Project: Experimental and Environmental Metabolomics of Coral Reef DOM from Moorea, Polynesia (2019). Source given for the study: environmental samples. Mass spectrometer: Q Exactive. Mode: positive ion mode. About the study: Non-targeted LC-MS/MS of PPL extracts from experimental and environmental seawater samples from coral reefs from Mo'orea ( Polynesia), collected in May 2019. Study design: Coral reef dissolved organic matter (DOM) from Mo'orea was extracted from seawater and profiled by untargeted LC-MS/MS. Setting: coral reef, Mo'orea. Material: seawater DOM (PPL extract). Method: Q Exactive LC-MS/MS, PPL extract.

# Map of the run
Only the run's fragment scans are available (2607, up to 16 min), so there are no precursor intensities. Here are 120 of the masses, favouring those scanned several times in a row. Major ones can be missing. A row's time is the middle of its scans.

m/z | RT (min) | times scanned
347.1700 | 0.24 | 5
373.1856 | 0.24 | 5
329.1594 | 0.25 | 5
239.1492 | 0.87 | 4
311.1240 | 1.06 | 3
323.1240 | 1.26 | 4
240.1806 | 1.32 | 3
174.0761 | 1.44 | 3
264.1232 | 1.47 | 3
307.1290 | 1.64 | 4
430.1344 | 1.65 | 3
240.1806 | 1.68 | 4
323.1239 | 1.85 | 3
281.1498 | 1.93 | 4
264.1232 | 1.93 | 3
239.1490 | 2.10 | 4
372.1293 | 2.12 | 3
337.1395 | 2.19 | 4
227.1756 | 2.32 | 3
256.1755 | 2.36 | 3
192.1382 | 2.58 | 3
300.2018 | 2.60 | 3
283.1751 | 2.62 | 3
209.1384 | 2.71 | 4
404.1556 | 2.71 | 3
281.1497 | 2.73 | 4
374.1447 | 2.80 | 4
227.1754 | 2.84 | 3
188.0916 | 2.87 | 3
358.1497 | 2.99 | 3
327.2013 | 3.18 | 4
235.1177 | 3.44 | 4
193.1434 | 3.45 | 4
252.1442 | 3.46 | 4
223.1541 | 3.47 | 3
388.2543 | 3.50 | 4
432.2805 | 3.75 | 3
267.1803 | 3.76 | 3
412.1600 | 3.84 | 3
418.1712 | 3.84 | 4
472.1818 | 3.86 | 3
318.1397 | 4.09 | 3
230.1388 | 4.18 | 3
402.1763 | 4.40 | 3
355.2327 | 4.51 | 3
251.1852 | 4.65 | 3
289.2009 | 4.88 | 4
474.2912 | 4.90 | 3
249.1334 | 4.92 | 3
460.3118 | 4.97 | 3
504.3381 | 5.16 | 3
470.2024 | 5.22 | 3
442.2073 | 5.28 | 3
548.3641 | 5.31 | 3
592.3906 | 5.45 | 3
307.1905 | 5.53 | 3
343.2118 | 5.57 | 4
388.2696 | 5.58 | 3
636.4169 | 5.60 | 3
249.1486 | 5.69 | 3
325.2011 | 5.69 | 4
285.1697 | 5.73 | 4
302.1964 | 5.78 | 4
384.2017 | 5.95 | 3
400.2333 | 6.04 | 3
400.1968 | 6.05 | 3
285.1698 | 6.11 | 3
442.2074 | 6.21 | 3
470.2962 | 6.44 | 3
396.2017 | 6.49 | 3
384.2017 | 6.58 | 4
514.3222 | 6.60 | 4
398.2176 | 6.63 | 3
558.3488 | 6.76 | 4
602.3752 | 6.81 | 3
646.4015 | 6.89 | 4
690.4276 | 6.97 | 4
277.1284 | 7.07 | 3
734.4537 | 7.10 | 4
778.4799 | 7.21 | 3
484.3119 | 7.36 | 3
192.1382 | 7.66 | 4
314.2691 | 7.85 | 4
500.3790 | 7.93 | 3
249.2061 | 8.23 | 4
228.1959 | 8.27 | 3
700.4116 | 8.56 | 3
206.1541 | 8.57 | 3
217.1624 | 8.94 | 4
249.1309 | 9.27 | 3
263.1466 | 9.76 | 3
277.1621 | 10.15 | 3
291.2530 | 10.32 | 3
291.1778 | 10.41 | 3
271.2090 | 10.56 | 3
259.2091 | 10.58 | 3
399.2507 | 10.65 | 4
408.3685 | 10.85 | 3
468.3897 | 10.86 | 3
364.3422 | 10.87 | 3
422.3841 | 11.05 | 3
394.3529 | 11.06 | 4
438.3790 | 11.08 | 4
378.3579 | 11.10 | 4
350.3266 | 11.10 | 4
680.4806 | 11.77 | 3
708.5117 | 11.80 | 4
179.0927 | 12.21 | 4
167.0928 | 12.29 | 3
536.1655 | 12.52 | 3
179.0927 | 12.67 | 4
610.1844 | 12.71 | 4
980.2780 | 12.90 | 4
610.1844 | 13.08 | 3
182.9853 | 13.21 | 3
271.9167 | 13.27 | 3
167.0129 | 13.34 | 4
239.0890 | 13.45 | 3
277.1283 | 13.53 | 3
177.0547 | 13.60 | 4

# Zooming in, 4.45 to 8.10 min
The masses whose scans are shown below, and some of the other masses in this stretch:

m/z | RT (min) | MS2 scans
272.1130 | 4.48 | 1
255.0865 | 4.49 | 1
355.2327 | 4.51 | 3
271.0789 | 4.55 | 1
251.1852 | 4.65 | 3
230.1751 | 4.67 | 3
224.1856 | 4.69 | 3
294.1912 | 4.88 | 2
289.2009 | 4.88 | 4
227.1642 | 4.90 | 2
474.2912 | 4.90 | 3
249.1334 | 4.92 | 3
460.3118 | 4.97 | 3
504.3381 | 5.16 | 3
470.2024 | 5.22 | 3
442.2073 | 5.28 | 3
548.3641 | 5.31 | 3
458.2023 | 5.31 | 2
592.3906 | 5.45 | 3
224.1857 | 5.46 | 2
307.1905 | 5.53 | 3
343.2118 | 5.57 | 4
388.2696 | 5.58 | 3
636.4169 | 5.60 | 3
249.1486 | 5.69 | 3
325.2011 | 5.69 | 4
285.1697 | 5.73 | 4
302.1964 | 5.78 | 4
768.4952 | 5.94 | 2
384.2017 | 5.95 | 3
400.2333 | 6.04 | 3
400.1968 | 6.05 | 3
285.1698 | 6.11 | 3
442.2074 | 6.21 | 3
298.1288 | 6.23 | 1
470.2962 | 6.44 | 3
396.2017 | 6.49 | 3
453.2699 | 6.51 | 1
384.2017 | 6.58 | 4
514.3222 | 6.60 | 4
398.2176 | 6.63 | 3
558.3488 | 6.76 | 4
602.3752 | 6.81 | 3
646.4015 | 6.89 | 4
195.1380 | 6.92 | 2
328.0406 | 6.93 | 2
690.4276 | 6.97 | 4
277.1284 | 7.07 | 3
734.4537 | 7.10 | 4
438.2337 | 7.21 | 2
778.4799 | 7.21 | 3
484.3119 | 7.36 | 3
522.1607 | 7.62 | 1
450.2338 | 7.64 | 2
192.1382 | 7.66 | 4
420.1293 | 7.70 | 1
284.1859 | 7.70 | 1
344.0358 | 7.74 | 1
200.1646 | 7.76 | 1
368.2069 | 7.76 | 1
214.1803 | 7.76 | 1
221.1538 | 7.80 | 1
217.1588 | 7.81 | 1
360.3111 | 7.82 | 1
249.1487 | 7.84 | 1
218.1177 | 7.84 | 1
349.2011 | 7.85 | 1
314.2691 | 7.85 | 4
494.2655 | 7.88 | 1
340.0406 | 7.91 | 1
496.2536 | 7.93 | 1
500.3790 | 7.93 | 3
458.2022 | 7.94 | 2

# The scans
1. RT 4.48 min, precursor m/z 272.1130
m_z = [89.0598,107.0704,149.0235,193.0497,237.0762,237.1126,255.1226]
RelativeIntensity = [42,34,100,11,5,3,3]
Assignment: The ion is C12H18NO6+. Estimated probability 1.00. Class: Benzene and substituted derivatives.
Peak formulas, by exact mass:
  m/z 89.0598 C4H9O2+ (C8H9NO4 lost)
  m/z 107.0704 C4H11O3+ (C8H7NO3 lost)
  m/z 149.0235 C8H5O3+
  m/z 193.0497 C10H9O4+
  m/z 237.0762 C12H13O5+ (H2O + NH3 lost)

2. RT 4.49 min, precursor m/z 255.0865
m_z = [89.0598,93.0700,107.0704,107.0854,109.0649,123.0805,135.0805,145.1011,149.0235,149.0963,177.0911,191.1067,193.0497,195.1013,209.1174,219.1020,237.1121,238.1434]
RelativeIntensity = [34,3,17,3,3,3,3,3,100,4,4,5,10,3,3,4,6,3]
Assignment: [M+H]+ of C12H14O6; best candidate, uncertain: 2-[2-(2-hydroxyethoxy)ethoxycarbonyl]benzoic acid, O=C(O)c1ccccc1C(=O)OCCOCCO. Estimated probability 0.55. Class: Benzene and substituted derivatives.
Chance of each structure for C12H14O6 [M+H]+:
  2-[2-(2-hydroxyethoxy)ethoxycarbonyl]benzoic acid, O=C(O)c1ccccc1C(=O)OCCOCCO: 0.55
  bis(2-hydroxyethyl) benzene-1,2-dicarboxylate, O=C(OCCO)c1ccccc1C(=O)OCCO: 0.05
  something else: 0.40
Peak formulas, by exact mass:
  m/z 89.0598 C4H9O2+ (C8H6O4 lost)
  m/z 107.0704 C4H11O3+ (C8H4O3 lost)
  m/z 149.0235 C8H5O3+ (C4H10O3 lost)
  m/z 193.0497 C10H9O4+ (C2H6O2 lost)

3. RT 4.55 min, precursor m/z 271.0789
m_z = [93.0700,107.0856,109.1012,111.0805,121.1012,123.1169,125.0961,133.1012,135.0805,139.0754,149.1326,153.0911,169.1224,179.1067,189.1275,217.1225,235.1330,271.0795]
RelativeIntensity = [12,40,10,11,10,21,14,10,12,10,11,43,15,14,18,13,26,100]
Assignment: Likely formula C10H16O7 ([M+Na]+, ion C10H16NaO7+). Estimated probability 0.92. Class: Carboxylic acids and derivatives. Another ion of the same compound would help confirm this.
Peak formulas, by exact mass:
  m/z 93.0700 C7H9+ (C3H7NaO7 lost)
  m/z 107.0856 C8H11+ (C2H5NaO7 lost)
  m/z 109.1012 C8H13+ (C2H3NaO7 lost)
  m/z 111.0805 C7H11O+ (C3H5NaO6 lost)
  m/z 125.0961 C8H13O+ (C2H3NaO6 lost)
  m/z 135.0805 C9H11O+
  m/z 139.0754 C8H11O2+ (C2H5NaO5 lost)
  m/z 153.0911 C9H13O2+ (CH3NaO5 lost)
  m/z 271.0795 C10H16NaO7+ (precursor)

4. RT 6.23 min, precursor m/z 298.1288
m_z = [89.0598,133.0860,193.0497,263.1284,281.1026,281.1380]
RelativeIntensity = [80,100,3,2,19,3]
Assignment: Likely formula C14H16O6 ([M+NH4]+, ion C14H20NO6+). Estimated probability 0.74.
Chance of each structure for C14H16O6 [M+NH4]+:
  O=C1OCCOCCOCCOC(=O)c2ccccc21 (in silico): 0.13
  O=C1OCCOCCOCCOC(=O)c2cccc1c2: 0.08
  O=C1OCCOCCOCCOC(=O)c2ccc1cc2: 0.04
  something else: 0.75
Peak formulas, by exact mass:
  m/z 89.0598 C4H9O2+
  m/z 133.0860 C6H13O3+ (C8H7NO3 lost)
  m/z 281.1026 C14H17O6+ (NH3 lost)

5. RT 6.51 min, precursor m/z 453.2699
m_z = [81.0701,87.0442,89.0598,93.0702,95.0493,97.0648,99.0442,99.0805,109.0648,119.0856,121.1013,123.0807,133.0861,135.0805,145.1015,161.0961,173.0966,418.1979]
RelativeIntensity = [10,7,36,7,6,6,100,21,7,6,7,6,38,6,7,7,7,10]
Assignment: The ion is C21H41O10+. Another ion of the same compound would help confirm this. Estimated probability 0.92.
Peak formulas, by exact mass:
  m/z 81.0701 C6H9+
  m/z 87.0442 C4H7O2+
  m/z 89.0598 C4H9O2+
  m/z 93.0702 C7H9+
  m/z 95.0493 C6H7O+
  m/z 97.0648 C6H9O+
  m/z 99.0442 C5H7O2+
  m/z 99.0805 C6H11O+
  m/z 109.0648 C7H9O+
  m/z 119.0856 C9H11+
  m/z 121.1013 C9H13+
  m/z 123.0807 C8H11O+
  m/z 133.0861 C6H13O3+
  m/z 135.0805 C9H11O+
  m/z 145.1015 C11H13+
  m/z 161.0961 C11H13O+
  m/z 173.0966 C12H13O+

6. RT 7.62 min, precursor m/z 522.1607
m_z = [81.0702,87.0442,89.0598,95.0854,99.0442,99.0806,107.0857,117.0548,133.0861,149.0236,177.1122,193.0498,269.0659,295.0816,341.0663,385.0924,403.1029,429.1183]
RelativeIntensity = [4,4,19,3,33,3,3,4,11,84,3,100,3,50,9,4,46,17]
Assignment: Likely formula C24H24O12 ([M+NH4]+, ion C24H28NO12+). Estimated probability 0.99.
Peak formulas, by exact mass:
  m/z 89.0598 C4H9O2+
  m/z 99.0442 C5H7O2+
  m/z 133.0861 C6H13O3+
  m/z 149.0236 C8H5O3+
  m/z 193.0498 C10H9O4+
  m/z 295.0816 C14H15O7+
  m/z 341.0663 C18H13O7+ (C6H15NO5 lost)
  m/z 403.1029 C20H19O9+ (C4H9NO3 lost)
  m/z 429.1183 C22H21O9+ (C2H7NO3 lost)

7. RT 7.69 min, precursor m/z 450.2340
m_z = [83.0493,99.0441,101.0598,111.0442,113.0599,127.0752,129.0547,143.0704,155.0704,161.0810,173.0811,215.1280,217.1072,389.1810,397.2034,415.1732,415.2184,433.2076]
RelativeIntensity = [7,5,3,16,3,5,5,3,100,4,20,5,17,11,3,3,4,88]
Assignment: Tentatively 1,4,7,14,17,20-hexaoxacyclohexacosane-8,13,21,26-tetrone, O=C1CCCCC(=O)OCCOCCOC(=O)CCCCC(=O)OCCOCCO1 or a related isomer (C20H32O10, [M+NH4]+). Estimated probability 0.52. Class: Carboxylic acids and derivatives.
Chance of each structure for C20H32O10 [M+NH4]+:
  1,4,7,14,17,20-hexaoxacyclohexacosane-8,13,21,26-tetrone, O=C1CCCCC(=O)OCCOCCOC(=O)CCCCC(=O)OCCOCCO1: 0.33
  something else: 0.67
Peak formulas, by exact mass:
  m/z 83.0493 C5H7O+
  m/z 99.0441 C5H7O2+
  m/z 111.0442 C6H7O2+
  m/z 127.0752 C7H11O2+
  m/z 129.0547 C6H9O3+
  m/z 155.0704 C8H11O3+
  m/z 173.0811 C8H13O4+
  m/z 215.1280 C11H19O4+
  m/z 217.1072 C10H17O5+
  m/z 389.1810 C18H29O9+ (C2H7NO lost)
  m/z 433.2076 C20H33O10+ (NH3 lost)

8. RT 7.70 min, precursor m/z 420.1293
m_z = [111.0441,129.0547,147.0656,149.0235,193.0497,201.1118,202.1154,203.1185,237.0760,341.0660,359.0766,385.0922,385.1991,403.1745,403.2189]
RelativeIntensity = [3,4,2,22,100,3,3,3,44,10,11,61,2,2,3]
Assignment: [M+NH4]+ of C20H18O9; best candidate, uncertain: O=C(O)c1ccc(C(=O)OCCOC(=O)c2ccc(C(=O)OCCO)cc2)cc1. Estimated probability 0.60. Class: Benzene and substituted derivatives.
Chance of each structure for C20H18O9 [M+NH4]+:
  O=C(O)c1ccc(C(=O)OCCOC(=O)c2ccc(C(=O)OCCO)cc2)cc1: 0.60
  O=C(O)c1cccc(C(=O)OCCOC(=O)c2ccc(C(=O)OCCO)cc2)c1: 0.05
  something else: 0.35
Peak formulas, by exact mass:
  m/z 149.0235 C8H5O3+
  m/z 193.0497 C10H9O4+
  m/z 237.0760 C12H13O5+ (C8H9NO4 lost)
  m/z 341.0660 C18H13O7+
  m/z 359.0766 C18H15O8+ (C2H7NO lost)
  m/z 385.0922 C20H17O8+ (H2O + NH3 lost)

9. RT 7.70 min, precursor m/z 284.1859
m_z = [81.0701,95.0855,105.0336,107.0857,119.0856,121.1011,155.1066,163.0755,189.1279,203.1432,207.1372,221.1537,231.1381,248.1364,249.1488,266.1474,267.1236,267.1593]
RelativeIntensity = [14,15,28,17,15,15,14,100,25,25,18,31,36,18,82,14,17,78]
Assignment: Likely formula C15H22O4 ([M+NH4]+, ion C15H26NO4+). Estimated probability 0.96.
Peak formulas, by exact mass:
  m/z 81.0701 C6H9+
  m/z 95.0855 C7H11+ (C8H15NO4 lost)
  m/z 105.0336 C7H5O+
  m/z 107.0857 C8H11+ (C7H15NO4 lost)
  m/z 119.0856 C9H11+ (C6H15NO4 lost)
  m/z 121.1011 C9H13+ (C6H13NO4 lost)
  m/z 155.1066 C9H15O2+ (C6H11NO2 lost)
  m/z 189.1279 C13H17O+
  m/z 203.1432 C14H19O+
  m/z 207.1372 C13H19O2+ (C2H7NO2 lost)
  m/z 221.1537 C14H21O2+ (CH5NO2 lost)
  m/z 231.1381 C15H19O2+ (2 H2O + NH3 lost)
  m/z 249.1488 C15H21O3+ (H2O + NH3 lost)
  m/z 267.1593 C15H23O4+ (NH3 lost)

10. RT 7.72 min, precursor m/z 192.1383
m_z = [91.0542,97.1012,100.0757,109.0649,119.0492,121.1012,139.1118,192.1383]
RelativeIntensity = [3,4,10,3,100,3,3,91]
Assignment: [M+H]+ of C12H17NO; best candidate, uncertain: DEET, CCN(CC)C(=O)c1cccc(C)c1. Estimated probability 0.58. Class: Benzene and substituted derivatives.
Chance of each structure for C12H17NO [M+H]+:
  DEET, CCN(CC)C(=O)c1cccc(C)c1: 0.58
  N,N-diethyl-4-methylbenzamide, CCN(CC)C(=O)c1ccc(C)cc1: 0.06
  N,N-diethyl-2-methylbenzamide, CCN(CC)C(=O)c1ccccc1C: 0.04
  something else: 0.32
Peak formulas, by exact mass:
  m/z 100.0757 C5H10NO+ (C7H8 lost)
  m/z 119.0492 C8H7O+ (C4H11N lost)
  m/z 192.1383 C12H18NO+ (precursor)

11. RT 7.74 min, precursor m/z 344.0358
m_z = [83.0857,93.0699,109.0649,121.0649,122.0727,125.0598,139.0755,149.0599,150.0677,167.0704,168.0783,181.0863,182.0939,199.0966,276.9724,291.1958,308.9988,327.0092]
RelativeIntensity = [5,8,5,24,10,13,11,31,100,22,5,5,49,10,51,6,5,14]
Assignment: Candidate ion formulas, none certain: C14H15ClNO5S+, score 0.34. Losses from the precursor: NH3 to 327.0092. By mass alone: 125.0598 C7H9O2+, 121.0649 C8H9O+, 109.0649 C7H9O+, 93.0699 C7H9+.

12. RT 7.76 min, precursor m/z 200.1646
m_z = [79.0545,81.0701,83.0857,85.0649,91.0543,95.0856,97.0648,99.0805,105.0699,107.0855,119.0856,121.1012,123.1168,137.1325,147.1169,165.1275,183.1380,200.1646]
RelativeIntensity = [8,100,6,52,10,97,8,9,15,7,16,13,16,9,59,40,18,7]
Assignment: The ion is C11H22NO2+. Estimated probability 0.96.
Peak formulas, by exact mass:
  m/z 79.0545 C6H7+
  m/z 81.0701 C6H9+ (C5H13NO2 lost)
  m/z 83.0857 C6H11+ (C5H11NO2 lost)
  m/z 85.0649 C5H9O+ (C6H13NO lost)
  m/z 91.0543 C7H7+
  m/z 95.0856 C7H11+ (C4H11NO2 lost)
  m/z 97.0648 C6H9O+ (C5H13NO lost)
  m/z 99.0805 C6H11O+ (C5H11NO lost)
  m/z 105.0699 C8H9+
  m/z 107.0855 C8H11+
  m/z 119.0856 C9H11+
  m/z 121.1012 C9H13+
  m/z 123.1168 C9H15+ (C2H7NO2 lost)
  m/z 137.1325 C10H17+ (CH5NO2 lost)
  m/z 147.1169 C11H15+ (2 H2O + NH3 lost)
  m/z 165.1275 C11H17O+ (H2O + NH3 lost)
  m/z 183.1380 C11H19O2+ (NH3 lost)
  m/z 200.1646 C11H22NO2+ (precursor)

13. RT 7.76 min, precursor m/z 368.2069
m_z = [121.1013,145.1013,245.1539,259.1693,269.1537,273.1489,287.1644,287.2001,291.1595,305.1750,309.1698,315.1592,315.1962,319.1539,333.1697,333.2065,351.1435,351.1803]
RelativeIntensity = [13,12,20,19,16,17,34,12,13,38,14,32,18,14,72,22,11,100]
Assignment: Likely formula C19H26O6 ([M+NH4]+, ion C19H30NO6+). Estimated probability 0.95.
Peak formulas, by exact mass:
  m/z 121.1013 C9H13+
  m/z 145.1013 C11H13+
  m/z 245.1539 C16H21O2+ (C3H9NO4 lost)
  m/z 259.1693 C17H23O2+ (C2H7NO4 lost)
  m/z 269.1537 C18H21O2+
  m/z 273.1489 C17H21O3+
  m/z 287.1644 C18H23O3+
  m/z 291.1595 C17H23O4+ (C2H7NO2 lost)
  m/z 305.1750 C18H25O4+ (CH5NO2 lost)
  m/z 309.1698 C17H25O5+ (C2H5NO lost)
  m/z 315.1592 C19H23O4+ (2 H2O + NH3 lost)
  m/z 319.1539 C18H23O5+
  m/z 333.1697 C19H25O5+ (H2O + NH3 lost)
  m/z 351.1803 C19H27O6+ (NH3 lost)

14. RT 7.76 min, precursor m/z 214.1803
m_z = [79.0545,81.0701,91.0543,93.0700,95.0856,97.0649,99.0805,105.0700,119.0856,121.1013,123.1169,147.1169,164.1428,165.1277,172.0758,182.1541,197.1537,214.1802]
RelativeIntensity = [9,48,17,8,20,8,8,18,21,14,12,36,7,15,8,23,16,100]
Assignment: The ion is C12H24NO2+. Estimated probability 1.00.
Peak formulas, by exact mass:
  m/z 79.0545 C6H7+
  m/z 81.0701 C6H9+ (C6H15NO2 lost)
  m/z 91.0543 C7H7+
  m/z 93.0700 C7H9+
  m/z 95.0856 C7H11+ (C5H13NO2 lost)
  m/z 97.0649 C6H9O+ (C6H15NO lost)
  m/z 99.0805 C6H11O+ (C6H13NO lost)
  m/z 105.0700 C8H9+
  m/z 119.0856 C9H11+
  m/z 121.1013 C9H13+
  m/z 123.1169 C9H15+ (C3H9NO2 lost)
  m/z 147.1169 C11H15+
  m/z 164.1428 C11H18N+
  m/z 165.1277 C11H17O+
  m/z 182.1541 C11H20NO+ (CH4O lost)
  m/z 197.1537 C12H21O2+ (NH3 lost)
  m/z 214.1802 C12H24NO2+ (precursor)

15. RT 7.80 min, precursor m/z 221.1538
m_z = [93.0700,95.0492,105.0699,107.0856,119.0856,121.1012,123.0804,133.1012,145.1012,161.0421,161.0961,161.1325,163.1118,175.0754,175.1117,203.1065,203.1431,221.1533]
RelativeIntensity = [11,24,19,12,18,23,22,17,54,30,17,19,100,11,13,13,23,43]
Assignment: The ion is C14H21O2+. Estimated probability 1.00.
Peak formulas, by exact mass:
  m/z 93.0700 C7H9+ (C7H12O2 lost)
  m/z 95.0492 C6H7O+ (C8H14O lost)
  m/z 105.0699 C8H9+ (C6H12O2 lost)
  m/z 107.0856 C8H11+ (C6H10O2 lost)
  m/z 119.0856 C9H11+ (C5H10O2 lost)
  m/z 121.1012 C9H13+ (C5H8O2 lost)
  m/z 123.0804 C8H11O+ (C6H10O lost)
  m/z 133.1012 C10H13+ (C4H8O2 lost)
  m/z 145.1012 C11H13+ (C3H8O2 lost)
  m/z 161.0961 C11H13O+ (C3H8O lost)
  m/z 161.1325 C12H17+ (C2H4O2 lost)
  m/z 163.1118 C11H15O+ (C3H6O lost)
  m/z 175.1117 C12H15O+ (C2H6O lost)
  m/z 203.1431 C14H19O+ (H2O lost)
  m/z 221.1533 C14H21O2+ (precursor)

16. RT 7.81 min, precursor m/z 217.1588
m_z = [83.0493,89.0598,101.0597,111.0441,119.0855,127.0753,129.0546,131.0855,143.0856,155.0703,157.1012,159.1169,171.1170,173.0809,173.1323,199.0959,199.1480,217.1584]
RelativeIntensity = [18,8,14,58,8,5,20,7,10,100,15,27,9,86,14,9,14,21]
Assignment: The ion is C15H21O+. Much of the strong signal is not assigned to this ion.

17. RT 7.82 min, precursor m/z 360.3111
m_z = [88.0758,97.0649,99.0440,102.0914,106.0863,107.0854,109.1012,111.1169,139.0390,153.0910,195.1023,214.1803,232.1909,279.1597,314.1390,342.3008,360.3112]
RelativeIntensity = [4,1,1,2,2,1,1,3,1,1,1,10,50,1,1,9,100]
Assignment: The ion is C20H42NO4+. Estimated probability 0.93.
Peak formulas, by exact mass:
  m/z 88.0758 C4H10NO+
  m/z 102.0914 C5H12NO+
  m/z 106.0863 C4H12NO2+
  m/z 111.1169 C8H15+
  m/z 214.1803 C12H24NO2+ (C8H18O2 lost)
  m/z 232.1909 C12H26NO3+ (C8H16O lost)
  m/z 342.3008 C20H40NO3+ (H2O lost)
  m/z 360.3112 C20H42NO4+ (precursor)

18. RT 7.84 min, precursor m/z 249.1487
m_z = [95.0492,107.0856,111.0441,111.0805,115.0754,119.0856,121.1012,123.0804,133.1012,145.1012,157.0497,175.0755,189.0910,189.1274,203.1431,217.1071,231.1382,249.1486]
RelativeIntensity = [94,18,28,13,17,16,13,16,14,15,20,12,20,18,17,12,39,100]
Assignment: The ion is C15H21O3+. Estimated probability 1.00.
Peak formulas, by exact mass:
  m/z 95.0492 C6H7O+ (C9H14O2 lost)
  m/z 107.0856 C8H11+ (C7H10O3 lost)
  m/z 111.0441 C6H7O2+ (C9H14O lost)
  m/z 111.0805 C7H11O+ (C8H10O2 lost)
  m/z 115.0754 C6H11O2+ (C9H10O lost)
  m/z 119.0856 C9H11+ (C6H10O3 lost)
  m/z 121.1012 C9H13+ (C6H8O3 lost)
  m/z 123.0804 C8H11O+ (C7H10O2 lost)
  m/z 133.1012 C10H13+ (C5H8O3 lost)
  m/z 145.1012 C11H13+ (C4H8O3 lost)
  m/z 175.0755 C11H11O2+ (C4H10O lost)
  m/z 189.0910 C12H13O2+ (C3H8O lost)
  m/z 189.1274 C13H17O+ (C2H4O2 lost)
  m/z 203.1431 C14H19O+ (CH2O2 lost)
  m/z 231.1382 C15H19O2+ (H2O lost)
  m/z 249.1486 C15H21O3+ (precursor)

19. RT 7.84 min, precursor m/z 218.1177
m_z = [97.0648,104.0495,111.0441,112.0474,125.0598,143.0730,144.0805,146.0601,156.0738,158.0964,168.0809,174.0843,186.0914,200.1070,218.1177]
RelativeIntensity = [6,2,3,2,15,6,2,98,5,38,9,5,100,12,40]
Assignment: Likely formula C13H15NO2 ([M+H]+, ion C13H16NO2+). Estimated probability 0.77.
Peak formulas, by exact mass:
  m/z 97.0648 C6H9O+ (C7H7NO lost)
  m/z 125.0598 C7H9O2+ (C6H7N lost)
  m/z 146.0601 C9H8NO+ (C4H8O lost)
  m/z 158.0964 C11H12N+ (C2H4O2 lost)
  m/z 168.0809 C12H10N+
  m/z 186.0914 C12H12NO+ (CH4O lost)
  m/z 200.1070 C13H14NO+ (H2O lost)
  m/z 218.1177 C13H16NO2+ (precursor)

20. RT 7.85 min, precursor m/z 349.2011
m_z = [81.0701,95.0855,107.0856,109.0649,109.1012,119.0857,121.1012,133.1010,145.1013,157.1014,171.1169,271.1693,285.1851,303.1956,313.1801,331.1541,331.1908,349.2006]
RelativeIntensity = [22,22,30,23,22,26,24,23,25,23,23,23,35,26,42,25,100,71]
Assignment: The ion is C20H29O5+. Estimated probability 1.00.
Peak formulas, by exact mass:
  m/z 81.0701 C6H9+
  m/z 95.0855 C7H11+
  m/z 107.0856 C8H11+
  m/z 109.0649 C7H9O+
  m/z 109.1012 C8H13+
  m/z 119.0857 C9H11+
  m/z 121.1012 C9H13+
  m/z 133.1010 C10H13+
  m/z 145.1013 C11H13+
  m/z 157.1014 C12H13+ (C8H16O5 lost)
  m/z 171.1169 C13H15+ (C7H14O5 lost)
  m/z 271.1693 C18H23O2+ (C2H6O3 lost)
  m/z 285.1851 C19H25O2+ (CH2O2 + H2O lost)
  m/z 303.1956 C19H27O3+ (CH2O2 lost)
  m/z 313.1801 C20H25O3+ (2 H2O lost)
  m/z 331.1908 C20H27O4+ (H2O lost)
  m/z 349.2006 C20H29O5+ (precursor)

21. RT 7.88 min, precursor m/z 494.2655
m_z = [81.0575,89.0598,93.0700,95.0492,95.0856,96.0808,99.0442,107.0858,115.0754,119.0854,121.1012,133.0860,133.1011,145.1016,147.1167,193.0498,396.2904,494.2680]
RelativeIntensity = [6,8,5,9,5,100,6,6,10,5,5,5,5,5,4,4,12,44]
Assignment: Candidate ion formulas, none certain: C28H36N3O5+, score 0.73. The first would be C28H35N3O5 as [M+H]+. Assuming C28H36N3O5+: assigned product ions: 193.0498 C10H9O4+, 147.1167 C11H15+, 145.1016 C11H13+, 133.1011 C10H13+, 121.1012 C9H13+, 119.0854 C9H11+, 115.0754 C6H11O2+, 107.0858 C8H11+, 99.0442 C5H7O2+, 96.0808 C6H10N+, 95.0856 C7H11+, 95.0492 C6H7O+, 93.0700 C7H9+.

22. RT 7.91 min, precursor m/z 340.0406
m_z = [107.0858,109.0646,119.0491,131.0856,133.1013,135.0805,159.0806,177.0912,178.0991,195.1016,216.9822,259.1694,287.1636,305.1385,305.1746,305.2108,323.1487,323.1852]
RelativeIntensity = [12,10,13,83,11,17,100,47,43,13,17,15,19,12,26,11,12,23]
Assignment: Candidate ion formulas, none certain: C15H15ClNO4S+, score 0.20. By mass alone: 135.0805 C9H11O+, 133.1013 C10H13+, 131.0856 C10H11+, 109.0646 C7H9O+, 107.0858 C8H11+.

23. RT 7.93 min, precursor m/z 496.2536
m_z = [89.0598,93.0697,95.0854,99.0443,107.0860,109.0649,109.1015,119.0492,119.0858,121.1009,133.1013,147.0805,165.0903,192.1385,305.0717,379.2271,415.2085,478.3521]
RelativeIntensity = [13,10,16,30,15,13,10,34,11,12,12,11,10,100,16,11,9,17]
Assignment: Tentative composition C25H38NO9+. A better scan would help confirm this. Estimated probability 0.69.
Peak formulas, by exact mass:
  m/z 89.0598 C4H9O2+
  m/z 93.0697 C7H9+
  m/z 95.0854 C7H11+
  m/z 99.0443 C5H7O2+
  m/z 107.0860 C8H11+
  m/z 109.0649 C7H9O+
  m/z 109.1015 C8H13+
  m/z 119.0492 C8H7O+
  m/z 119.0858 C9H11+
  m/z 121.1009 C9H13+
  m/z 133.1013 C10H13+
  m/z 147.0805 C10H11O+
  m/z 165.0903 C10H13O2+
  m/z 192.1385 C12H18NO+

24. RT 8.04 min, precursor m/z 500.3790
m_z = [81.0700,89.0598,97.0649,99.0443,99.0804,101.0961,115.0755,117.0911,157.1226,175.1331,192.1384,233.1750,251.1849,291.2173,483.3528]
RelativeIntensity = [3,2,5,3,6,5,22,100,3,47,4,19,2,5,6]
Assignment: [M+NH4]+ of C24H50O9, probably PPG (8), CC(O)COC(C)COC(C)COC(C)COC(C)COC(C)COC(C)COC(C)CO. Estimated probability 0.76. Class: Organooxygen compounds.
Chance of each structure for C24H50O9 [M+NH4]+:
  PPG (8), CC(O)COC(C)COC(C)COC(C)COC(C)COC(C)COC(C)COC(C)CO: 0.76
  OCCCOCCCOCCCOCCCOCCCOCCCOCCCOCCCO: 0.05
  CC(O)COC(C)COC(C)COC(C)COCC(C)OCC(C)OCC(C)OCC(C)O: 0.04
  something else: 0.15
Peak formulas, by exact mass:
  m/z 97.0649 C6H9O+
  m/z 99.0804 C6H11O+
  m/z 101.0961 C6H13O+
  m/z 115.0755 C6H11O2+
  m/z 117.0911 C6H13O2+
  m/z 175.1331 C9H19O3+
  m/z 192.1384 C12H18NO+
  m/z 233.1750 C12H25O4+
  m/z 483.3528 C24H51O9+ (NH3 lost)

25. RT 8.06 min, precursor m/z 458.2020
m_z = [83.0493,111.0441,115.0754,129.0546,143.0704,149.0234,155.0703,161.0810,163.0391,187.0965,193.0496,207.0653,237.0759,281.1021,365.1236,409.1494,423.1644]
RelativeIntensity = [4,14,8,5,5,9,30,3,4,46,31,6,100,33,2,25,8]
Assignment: Likely formula C21H28O10 ([M+NH4]+, ion C21H32NO10+). Estimated probability 0.87.
Peak formulas, by exact mass:
  m/z 83.0493 C5H7O+
  m/z 111.0441 C6H7O2+
  m/z 115.0754 C6H11O2+
  m/z 129.0546 C6H9O3+
  m/z 143.0704 C7H11O3+
  m/z 149.0234 C8H5O3+
  m/z 155.0703 C8H11O3+
  m/z 187.0965 C9H15O4+
  m/z 193.0496 C10H9O4+
  m/z 207.0653 C11H11O4+
  m/z 237.0759 C12H13O5+
  m/z 281.1021 C14H17O6+ (C7H15NO4 lost)
  m/z 409.1494 C20H25O9+
  m/z 423.1644 C21H27O9+ (H2O + NH3 lost)

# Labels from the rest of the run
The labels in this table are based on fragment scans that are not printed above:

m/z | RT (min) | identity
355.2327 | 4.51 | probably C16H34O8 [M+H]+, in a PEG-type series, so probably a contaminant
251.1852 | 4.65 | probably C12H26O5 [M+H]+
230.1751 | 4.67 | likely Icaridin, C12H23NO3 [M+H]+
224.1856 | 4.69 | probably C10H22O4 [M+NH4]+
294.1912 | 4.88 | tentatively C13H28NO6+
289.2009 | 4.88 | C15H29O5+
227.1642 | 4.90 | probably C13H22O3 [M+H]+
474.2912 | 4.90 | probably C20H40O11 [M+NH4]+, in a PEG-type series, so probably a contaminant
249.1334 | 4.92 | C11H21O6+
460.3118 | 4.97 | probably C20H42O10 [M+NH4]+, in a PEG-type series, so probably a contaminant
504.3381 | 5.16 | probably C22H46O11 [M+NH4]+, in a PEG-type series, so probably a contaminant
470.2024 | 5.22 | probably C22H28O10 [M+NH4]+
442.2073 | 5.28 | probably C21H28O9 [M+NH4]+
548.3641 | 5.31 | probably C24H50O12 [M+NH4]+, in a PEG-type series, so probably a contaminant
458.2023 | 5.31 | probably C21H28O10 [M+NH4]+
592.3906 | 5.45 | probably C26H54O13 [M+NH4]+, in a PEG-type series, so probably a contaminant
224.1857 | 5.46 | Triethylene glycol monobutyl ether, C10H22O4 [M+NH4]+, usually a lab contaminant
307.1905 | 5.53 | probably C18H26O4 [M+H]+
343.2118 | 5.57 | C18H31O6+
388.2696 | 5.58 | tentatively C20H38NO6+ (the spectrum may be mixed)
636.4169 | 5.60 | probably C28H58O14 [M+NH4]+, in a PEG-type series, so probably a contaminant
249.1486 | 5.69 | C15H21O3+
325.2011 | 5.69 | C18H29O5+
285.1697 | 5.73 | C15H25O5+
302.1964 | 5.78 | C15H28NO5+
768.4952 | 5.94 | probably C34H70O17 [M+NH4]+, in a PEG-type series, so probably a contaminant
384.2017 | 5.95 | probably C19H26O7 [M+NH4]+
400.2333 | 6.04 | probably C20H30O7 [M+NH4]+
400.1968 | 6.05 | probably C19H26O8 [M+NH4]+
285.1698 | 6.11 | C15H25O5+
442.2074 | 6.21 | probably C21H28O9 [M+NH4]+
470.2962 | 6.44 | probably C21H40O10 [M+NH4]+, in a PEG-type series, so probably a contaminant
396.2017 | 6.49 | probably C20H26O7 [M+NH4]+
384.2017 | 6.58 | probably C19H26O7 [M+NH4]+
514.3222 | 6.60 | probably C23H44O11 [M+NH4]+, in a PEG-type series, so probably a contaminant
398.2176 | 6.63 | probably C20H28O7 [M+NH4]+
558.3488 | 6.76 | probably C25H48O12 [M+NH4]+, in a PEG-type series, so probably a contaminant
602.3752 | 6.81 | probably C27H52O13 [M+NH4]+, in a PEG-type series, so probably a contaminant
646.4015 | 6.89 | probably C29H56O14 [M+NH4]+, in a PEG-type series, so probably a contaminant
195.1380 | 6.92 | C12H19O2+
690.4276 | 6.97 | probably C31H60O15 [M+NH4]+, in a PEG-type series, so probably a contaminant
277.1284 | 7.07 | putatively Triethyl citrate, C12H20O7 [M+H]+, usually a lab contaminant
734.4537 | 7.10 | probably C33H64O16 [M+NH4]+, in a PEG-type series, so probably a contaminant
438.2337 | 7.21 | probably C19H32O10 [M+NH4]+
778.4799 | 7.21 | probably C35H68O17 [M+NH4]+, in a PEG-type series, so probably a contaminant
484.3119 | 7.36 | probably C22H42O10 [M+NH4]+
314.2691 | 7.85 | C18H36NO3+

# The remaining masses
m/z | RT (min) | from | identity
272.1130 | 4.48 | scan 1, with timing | probably [M+NH4]+ of the molecule that gives 255.0865 (C12H14O6), usually a lab contaminant
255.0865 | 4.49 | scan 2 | tentatively 2-[2-(2-hydroxyethoxy)ethoxycarbonyl]benzoic acid, C12H14O6 [M+H]+, usually a lab contaminant
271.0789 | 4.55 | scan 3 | probably C10H16O7 [M+Na]+
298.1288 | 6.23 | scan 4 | probably C14H16O6 [M+NH4]+
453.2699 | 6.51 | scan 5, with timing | probably [M+H]+ of the molecule that gives 470.2962 (C21H40O10), in a PEG-type series, so probably a contaminant
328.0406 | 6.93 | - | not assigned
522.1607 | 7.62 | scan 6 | probably C24H24O12 [M+NH4]+
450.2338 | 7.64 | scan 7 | tentatively 1,4,7,14,17,20-hexaoxacyclohexacosane-8,13,21,26-tetrone or an isomer, C20H32O10 [M+NH4]+, usually a lab contaminant
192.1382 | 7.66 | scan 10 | tentatively DEET, C12H17NO [M+H]+
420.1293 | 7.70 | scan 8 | tentatively O=C(O)c1ccc(C(=O)OCCOC(=O)c2ccc(C(=O)OCCO)cc2)cc1, C20H18O9 [M+NH4]+, usually a lab contaminant
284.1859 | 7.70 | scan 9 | probably C15H22O4 [M+NH4]+
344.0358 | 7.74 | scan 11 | not assigned
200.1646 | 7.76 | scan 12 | C11H22NO2+
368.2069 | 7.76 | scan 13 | probably C19H26O6 [M+NH4]+
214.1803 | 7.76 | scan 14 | C12H24NO2+
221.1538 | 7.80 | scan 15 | C14H21O2+
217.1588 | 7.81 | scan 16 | probably C15H21O+ (the spectrum may be mixed)
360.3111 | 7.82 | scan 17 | C20H42NO4+
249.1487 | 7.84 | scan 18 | C15H21O3+
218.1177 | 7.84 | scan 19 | probably C13H15NO2 [M+H]+
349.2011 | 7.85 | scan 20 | C20H29O5+
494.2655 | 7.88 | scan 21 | not assigned
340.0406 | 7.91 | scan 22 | not assigned
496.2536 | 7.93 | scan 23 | tentatively C25H38NO9+
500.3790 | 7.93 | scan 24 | likely PPG (8), C24H50O9 [M+NH4]+, usually a lab contaminant
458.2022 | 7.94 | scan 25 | probably C21H28O10 [M+NH4]+

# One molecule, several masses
- At 4.49 min, 2 masses probably come from one molecule, tentatively 2-[2-(2-hydroxyethoxy)ethoxycarbonyl]benzoic acid (C12H14O6), usually a lab contaminant: 255.0865 [M+H]+ and 272.1130 [M+NH4]+.
- At 6.44 min, 2 masses probably come from one molecule, C21H40O10, in a PEG-type series, so probably a contaminant: 470.2962 [M+NH4]+ and 453.2699 [M+H]+.